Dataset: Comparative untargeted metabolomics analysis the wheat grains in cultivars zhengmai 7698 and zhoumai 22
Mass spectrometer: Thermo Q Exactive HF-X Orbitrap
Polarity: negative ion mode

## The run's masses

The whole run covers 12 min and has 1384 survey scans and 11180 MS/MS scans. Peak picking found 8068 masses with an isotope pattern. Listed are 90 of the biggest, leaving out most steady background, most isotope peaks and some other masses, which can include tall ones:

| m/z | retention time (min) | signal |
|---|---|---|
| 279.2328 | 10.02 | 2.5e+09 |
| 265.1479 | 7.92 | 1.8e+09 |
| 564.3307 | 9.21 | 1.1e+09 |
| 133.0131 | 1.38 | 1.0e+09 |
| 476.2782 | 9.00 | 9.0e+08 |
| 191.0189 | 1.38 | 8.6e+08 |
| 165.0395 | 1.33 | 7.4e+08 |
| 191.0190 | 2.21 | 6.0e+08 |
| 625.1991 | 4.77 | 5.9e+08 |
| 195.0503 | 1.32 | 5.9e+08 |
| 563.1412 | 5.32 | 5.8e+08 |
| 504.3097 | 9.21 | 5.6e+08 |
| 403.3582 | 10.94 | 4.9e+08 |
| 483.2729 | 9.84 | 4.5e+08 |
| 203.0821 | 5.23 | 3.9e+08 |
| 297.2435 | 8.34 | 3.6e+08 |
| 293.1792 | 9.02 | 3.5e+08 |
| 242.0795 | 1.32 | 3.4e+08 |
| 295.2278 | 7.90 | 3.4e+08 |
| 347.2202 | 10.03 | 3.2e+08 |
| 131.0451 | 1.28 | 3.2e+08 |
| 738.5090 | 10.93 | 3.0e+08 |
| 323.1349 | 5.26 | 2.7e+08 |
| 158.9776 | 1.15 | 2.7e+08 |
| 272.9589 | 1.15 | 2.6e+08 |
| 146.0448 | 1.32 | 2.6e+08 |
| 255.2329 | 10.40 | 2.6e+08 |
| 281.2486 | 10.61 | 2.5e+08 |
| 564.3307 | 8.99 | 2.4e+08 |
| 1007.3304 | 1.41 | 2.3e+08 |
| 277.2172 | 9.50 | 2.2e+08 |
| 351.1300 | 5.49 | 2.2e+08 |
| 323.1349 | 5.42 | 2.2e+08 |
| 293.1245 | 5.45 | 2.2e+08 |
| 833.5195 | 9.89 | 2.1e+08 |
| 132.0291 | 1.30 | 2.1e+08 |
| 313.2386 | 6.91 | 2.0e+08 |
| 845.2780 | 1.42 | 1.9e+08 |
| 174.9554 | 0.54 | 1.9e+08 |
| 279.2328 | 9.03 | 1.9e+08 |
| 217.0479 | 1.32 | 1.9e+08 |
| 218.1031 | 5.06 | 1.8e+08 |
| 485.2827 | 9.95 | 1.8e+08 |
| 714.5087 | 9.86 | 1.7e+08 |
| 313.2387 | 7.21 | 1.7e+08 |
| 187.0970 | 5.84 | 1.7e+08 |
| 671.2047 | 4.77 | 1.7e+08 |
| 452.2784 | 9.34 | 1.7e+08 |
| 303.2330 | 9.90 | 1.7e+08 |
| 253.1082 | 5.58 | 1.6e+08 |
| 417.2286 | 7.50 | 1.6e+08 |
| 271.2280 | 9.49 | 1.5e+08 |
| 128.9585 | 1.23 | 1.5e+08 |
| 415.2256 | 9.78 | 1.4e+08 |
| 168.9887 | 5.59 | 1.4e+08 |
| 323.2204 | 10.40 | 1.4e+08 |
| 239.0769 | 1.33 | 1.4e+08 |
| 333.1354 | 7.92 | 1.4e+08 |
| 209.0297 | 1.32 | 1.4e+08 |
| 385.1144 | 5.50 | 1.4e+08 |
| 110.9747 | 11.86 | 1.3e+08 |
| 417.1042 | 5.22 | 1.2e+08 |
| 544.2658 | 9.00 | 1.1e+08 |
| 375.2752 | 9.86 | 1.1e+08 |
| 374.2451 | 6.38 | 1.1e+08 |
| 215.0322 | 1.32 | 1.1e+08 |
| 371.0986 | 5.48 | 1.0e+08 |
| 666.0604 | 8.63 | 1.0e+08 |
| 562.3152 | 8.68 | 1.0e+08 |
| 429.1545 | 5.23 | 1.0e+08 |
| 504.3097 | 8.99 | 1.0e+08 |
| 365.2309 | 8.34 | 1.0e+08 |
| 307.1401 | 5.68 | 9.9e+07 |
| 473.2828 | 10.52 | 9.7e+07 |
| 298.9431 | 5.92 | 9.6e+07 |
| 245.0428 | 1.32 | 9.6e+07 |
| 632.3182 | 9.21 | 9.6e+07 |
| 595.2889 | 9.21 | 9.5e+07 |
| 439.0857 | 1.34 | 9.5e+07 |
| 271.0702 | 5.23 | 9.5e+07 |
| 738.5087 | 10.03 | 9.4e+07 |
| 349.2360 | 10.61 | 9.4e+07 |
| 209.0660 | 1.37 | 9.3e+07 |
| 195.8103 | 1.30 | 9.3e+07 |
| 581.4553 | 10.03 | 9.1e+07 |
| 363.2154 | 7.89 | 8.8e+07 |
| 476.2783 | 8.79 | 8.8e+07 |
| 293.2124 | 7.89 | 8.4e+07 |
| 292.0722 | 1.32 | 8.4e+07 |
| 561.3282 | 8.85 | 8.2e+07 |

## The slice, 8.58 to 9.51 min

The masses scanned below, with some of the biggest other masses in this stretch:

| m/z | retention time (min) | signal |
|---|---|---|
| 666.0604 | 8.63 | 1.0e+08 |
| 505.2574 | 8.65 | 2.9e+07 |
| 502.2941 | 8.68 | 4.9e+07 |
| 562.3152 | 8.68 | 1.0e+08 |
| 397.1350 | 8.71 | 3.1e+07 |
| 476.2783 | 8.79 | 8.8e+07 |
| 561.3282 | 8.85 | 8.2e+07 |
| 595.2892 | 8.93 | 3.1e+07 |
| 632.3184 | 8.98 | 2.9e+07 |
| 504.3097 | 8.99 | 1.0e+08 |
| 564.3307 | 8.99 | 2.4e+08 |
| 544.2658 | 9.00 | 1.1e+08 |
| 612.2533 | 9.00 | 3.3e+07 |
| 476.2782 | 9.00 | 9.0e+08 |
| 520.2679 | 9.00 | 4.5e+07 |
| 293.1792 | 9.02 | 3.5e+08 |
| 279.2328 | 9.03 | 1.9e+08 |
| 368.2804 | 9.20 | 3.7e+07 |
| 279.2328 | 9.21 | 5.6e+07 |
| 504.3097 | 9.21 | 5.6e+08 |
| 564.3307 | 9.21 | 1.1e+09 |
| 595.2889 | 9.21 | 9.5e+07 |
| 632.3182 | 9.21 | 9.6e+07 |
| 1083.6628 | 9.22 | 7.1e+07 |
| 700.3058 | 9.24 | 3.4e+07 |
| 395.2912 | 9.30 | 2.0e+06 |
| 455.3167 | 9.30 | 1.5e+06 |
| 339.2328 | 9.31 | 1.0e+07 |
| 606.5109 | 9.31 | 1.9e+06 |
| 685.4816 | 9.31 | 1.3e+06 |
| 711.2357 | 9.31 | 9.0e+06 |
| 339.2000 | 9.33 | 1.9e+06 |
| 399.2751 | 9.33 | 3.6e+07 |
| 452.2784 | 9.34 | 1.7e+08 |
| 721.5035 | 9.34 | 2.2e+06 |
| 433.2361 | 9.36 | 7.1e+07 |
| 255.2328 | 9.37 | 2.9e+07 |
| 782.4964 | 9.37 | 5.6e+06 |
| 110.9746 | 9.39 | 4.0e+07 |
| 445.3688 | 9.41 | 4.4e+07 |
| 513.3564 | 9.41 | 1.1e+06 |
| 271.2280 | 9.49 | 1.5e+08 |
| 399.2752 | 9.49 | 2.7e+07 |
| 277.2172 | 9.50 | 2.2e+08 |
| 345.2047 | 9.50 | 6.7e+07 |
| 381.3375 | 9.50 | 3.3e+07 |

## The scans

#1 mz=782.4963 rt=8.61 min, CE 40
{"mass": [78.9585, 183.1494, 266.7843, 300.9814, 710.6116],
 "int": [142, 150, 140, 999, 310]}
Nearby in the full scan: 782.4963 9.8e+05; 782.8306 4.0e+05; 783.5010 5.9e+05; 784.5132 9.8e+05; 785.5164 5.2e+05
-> The ion is C42H73NO10P-. This scan alone may not settle the call. Much of the strong signal is not assigned to this ion.

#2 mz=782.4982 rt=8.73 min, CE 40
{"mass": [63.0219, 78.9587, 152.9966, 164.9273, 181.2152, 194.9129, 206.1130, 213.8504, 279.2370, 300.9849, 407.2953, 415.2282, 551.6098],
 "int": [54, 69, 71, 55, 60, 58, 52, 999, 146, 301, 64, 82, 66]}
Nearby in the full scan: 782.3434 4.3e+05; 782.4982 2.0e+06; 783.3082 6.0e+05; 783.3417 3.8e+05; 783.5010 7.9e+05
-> Tentative composition C42H73NO10P-. Much of the strong signal is not assigned to this ion.

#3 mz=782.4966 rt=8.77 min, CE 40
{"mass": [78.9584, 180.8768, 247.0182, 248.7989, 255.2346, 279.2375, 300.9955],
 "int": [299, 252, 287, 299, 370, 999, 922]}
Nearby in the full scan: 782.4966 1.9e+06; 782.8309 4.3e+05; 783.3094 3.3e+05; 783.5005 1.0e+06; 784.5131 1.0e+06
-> Tentative composition C42H73NO10P-. This scan alone may not settle the call.

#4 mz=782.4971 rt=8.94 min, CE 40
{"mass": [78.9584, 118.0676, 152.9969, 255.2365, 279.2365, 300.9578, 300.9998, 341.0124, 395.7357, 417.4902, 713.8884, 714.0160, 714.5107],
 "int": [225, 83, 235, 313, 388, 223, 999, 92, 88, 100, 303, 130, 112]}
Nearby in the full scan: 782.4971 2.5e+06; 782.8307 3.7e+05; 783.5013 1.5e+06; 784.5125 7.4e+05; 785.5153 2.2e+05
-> Tentative composition C42H73NO10P-.

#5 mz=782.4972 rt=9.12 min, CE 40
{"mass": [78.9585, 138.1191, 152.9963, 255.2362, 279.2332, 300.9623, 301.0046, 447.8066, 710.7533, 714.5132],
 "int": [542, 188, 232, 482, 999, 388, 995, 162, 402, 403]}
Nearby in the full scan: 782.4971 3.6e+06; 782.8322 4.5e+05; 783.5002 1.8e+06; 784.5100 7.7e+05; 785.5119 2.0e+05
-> Tentative composition C42H73NO10P-.

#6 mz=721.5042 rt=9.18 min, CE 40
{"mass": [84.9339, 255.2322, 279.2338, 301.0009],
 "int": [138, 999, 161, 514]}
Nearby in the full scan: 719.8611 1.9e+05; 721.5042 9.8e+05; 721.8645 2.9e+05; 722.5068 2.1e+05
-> Tentative composition C38H74O10P-.
Fragment ions:
m/z 255.2322 C16H31O2-

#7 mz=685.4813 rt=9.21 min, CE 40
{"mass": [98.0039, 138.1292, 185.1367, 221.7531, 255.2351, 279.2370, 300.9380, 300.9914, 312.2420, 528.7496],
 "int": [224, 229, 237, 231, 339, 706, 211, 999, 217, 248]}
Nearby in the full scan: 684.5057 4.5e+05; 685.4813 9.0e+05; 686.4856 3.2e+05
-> Tentative composition C38H70O8P-. This scan alone may not settle the call. Much of the strong signal is not assigned to this ion.

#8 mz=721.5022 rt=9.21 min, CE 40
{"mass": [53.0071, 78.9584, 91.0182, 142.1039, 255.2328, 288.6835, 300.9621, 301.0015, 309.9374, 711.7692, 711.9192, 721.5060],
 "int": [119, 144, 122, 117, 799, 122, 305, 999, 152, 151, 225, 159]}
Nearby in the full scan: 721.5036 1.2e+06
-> The ion is C38H74O10P-.

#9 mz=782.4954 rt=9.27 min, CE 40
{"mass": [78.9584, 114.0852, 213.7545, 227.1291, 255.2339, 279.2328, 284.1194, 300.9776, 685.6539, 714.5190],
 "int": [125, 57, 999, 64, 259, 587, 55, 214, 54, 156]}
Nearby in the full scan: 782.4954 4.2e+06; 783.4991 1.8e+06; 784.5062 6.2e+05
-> Tentative composition C42H73NO10P-. This scan alone may not settle the call.

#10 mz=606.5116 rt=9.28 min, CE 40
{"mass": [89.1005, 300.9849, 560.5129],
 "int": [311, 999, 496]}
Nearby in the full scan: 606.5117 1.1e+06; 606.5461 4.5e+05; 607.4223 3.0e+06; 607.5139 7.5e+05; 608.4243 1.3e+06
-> Tentative composition C37H68NO5-. This scan alone may not settle the call.

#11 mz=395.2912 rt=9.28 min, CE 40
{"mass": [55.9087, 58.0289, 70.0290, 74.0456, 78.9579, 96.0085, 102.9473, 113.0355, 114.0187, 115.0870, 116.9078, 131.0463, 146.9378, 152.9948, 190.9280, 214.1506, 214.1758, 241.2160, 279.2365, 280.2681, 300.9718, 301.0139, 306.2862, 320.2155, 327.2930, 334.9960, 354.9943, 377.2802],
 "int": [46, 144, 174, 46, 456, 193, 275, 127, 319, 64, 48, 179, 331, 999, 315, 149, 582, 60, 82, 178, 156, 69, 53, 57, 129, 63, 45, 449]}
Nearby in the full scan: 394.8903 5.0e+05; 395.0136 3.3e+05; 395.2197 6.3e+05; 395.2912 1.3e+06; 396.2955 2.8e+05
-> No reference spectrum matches. Formula: undetermined. The spectrum may be mixed.

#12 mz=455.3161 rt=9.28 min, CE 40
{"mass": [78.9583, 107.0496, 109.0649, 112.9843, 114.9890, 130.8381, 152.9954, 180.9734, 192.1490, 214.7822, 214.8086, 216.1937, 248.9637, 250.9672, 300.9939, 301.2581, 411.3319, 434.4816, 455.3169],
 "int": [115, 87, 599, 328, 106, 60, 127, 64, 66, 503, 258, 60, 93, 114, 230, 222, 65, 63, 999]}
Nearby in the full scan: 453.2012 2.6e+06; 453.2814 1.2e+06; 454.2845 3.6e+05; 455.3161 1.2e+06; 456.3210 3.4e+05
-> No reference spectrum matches. Formula: undetermined.

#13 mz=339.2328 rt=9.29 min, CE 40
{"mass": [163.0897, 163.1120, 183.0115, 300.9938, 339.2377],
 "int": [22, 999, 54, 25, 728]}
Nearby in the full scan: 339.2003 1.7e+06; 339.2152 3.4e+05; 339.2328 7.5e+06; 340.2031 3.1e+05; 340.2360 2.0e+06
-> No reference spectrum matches. Formula candidates: C23H31O2-, score 0.83. The first would be C23H32O2 as [M-H]-.

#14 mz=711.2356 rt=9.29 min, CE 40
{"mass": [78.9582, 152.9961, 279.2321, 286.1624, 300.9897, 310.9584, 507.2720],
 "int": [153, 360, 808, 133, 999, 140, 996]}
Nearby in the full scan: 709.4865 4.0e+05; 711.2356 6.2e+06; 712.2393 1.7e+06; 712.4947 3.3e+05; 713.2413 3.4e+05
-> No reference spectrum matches. Formula candidates: C23H44N4O19P-, score 0.43.

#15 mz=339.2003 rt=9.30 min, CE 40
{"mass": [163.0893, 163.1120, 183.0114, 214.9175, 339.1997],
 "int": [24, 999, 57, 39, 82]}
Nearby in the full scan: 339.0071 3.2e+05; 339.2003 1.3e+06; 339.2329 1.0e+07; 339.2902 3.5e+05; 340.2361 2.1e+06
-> Ion C19H31O3S-, likely [M-H]- of C19H32O3S; structure open. Likely class: Benzene and substituted derivatives. The spectrum may be mixed.
Ranked candidates for C19H32O3S [M-H]-:
6% 4-tridecylbenzenesulfonic acid, CCCCCCCCCCCCCc1ccc(S(=O)(=O)O)cc1
4% 4-tridecan-3-ylbenzenesulfonic acid, CCCCCCCCCCC(CC)c1ccc(S(=O)(=O)O)cc1
3% 2-tridecylbenzenesulfonic acid, CCCCCCCCCCCCCc1ccccc1S(=O)(=O)O
87% something else
Fragment ions:
m/z 163.1120 C11H15O-
m/z 183.0114 C8H7O3S-
m/z 339.1997 precursor

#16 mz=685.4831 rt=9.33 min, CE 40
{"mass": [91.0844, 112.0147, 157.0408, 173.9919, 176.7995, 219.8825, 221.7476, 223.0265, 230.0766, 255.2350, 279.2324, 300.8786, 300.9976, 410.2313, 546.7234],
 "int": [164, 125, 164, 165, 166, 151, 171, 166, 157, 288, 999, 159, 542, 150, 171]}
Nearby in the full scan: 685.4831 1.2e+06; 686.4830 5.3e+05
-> Tentative composition C38H70O8P-.

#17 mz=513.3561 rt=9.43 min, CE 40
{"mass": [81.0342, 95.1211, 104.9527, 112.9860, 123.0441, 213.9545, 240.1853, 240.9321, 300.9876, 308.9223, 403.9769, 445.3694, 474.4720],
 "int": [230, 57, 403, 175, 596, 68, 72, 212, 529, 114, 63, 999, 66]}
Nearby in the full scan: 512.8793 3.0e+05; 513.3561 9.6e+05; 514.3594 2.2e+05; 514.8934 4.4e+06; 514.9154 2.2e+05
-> Tentative composition C30H50NaO5-. This ion alone may not settle the call.

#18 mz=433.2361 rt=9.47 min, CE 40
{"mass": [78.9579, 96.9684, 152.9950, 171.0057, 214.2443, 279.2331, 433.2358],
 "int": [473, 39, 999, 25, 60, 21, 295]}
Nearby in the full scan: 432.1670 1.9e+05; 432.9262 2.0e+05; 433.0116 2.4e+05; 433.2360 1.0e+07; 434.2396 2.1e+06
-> Ion C21H38O7P-, likely [M-H]- of C21H39O7P; structure open. Likely class: Glycerophospholipids.
Fragment ions:
m/z 78.9579 O3P-
m/z 152.9950 C3H6O5P-
m/z 433.2358 precursor

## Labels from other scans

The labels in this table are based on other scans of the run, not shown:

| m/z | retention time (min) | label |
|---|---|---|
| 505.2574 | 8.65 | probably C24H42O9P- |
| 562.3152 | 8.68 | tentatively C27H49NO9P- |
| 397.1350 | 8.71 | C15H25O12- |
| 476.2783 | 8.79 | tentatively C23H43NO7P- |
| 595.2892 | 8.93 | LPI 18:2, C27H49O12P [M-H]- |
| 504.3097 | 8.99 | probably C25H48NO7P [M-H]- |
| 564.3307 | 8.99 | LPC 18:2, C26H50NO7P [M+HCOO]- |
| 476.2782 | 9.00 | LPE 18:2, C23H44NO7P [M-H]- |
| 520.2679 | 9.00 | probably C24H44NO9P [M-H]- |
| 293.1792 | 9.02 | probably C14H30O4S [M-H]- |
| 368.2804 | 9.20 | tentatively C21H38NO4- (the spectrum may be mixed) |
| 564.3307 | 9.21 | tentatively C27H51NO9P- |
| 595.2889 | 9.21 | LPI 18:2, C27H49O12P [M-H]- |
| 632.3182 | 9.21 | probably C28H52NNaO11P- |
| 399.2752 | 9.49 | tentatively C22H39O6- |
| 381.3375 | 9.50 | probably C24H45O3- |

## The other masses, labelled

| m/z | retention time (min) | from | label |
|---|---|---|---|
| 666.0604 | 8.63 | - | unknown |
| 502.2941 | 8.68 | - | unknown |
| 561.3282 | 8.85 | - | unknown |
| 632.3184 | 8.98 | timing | probably [M+HCOO+HCOONa]- of the molecule that gives 564.3307 (LPC 18:2) |
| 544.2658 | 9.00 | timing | probably [M-H+HCOONa]- of the molecule that gives 476.2782 (LPE 18:2) |
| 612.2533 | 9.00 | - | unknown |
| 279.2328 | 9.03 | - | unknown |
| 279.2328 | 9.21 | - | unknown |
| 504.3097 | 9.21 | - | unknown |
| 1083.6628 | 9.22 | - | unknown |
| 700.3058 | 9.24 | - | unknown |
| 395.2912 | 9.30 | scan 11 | unknown |
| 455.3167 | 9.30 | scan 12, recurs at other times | unknown (perhaps background, or a peak's tail) |
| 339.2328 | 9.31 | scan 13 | unknown |
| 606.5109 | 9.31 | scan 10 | tentatively C37H68NO5- |
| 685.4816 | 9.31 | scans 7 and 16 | tentatively C38H70O8P- (the spectrum may be mixed) |
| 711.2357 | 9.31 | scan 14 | unknown |
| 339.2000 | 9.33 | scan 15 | probably C19H32O3S [M-H]- (the spectrum may be mixed) |
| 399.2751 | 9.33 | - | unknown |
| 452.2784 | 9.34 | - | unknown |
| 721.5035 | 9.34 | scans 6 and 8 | tentatively C38H74O10P- |
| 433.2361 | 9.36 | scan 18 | probably C21H39O7P [M-H]- |
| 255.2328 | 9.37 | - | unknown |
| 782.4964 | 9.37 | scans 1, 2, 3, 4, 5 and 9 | probably C42H73NO10P- (the spectrum may be mixed) |
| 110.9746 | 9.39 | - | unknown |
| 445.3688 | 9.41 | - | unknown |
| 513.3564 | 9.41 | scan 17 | tentatively C30H50NaO5- |
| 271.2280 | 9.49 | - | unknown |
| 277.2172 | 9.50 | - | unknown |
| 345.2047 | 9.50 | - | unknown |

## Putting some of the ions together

- At 8.99 min, 2 masses probably come from one molecule, LPC 18:2 (C26H50NO7P): 564.3307 [M+HCOO]- and 632.3184 [M+HCOO+HCOONa]-.
- At 9.00 min, 2 masses probably come from one molecule, LPE 18:2 (C23H44NO7P): 476.2782 [M-H]- and 544.2658 [M-H+HCOONa]-.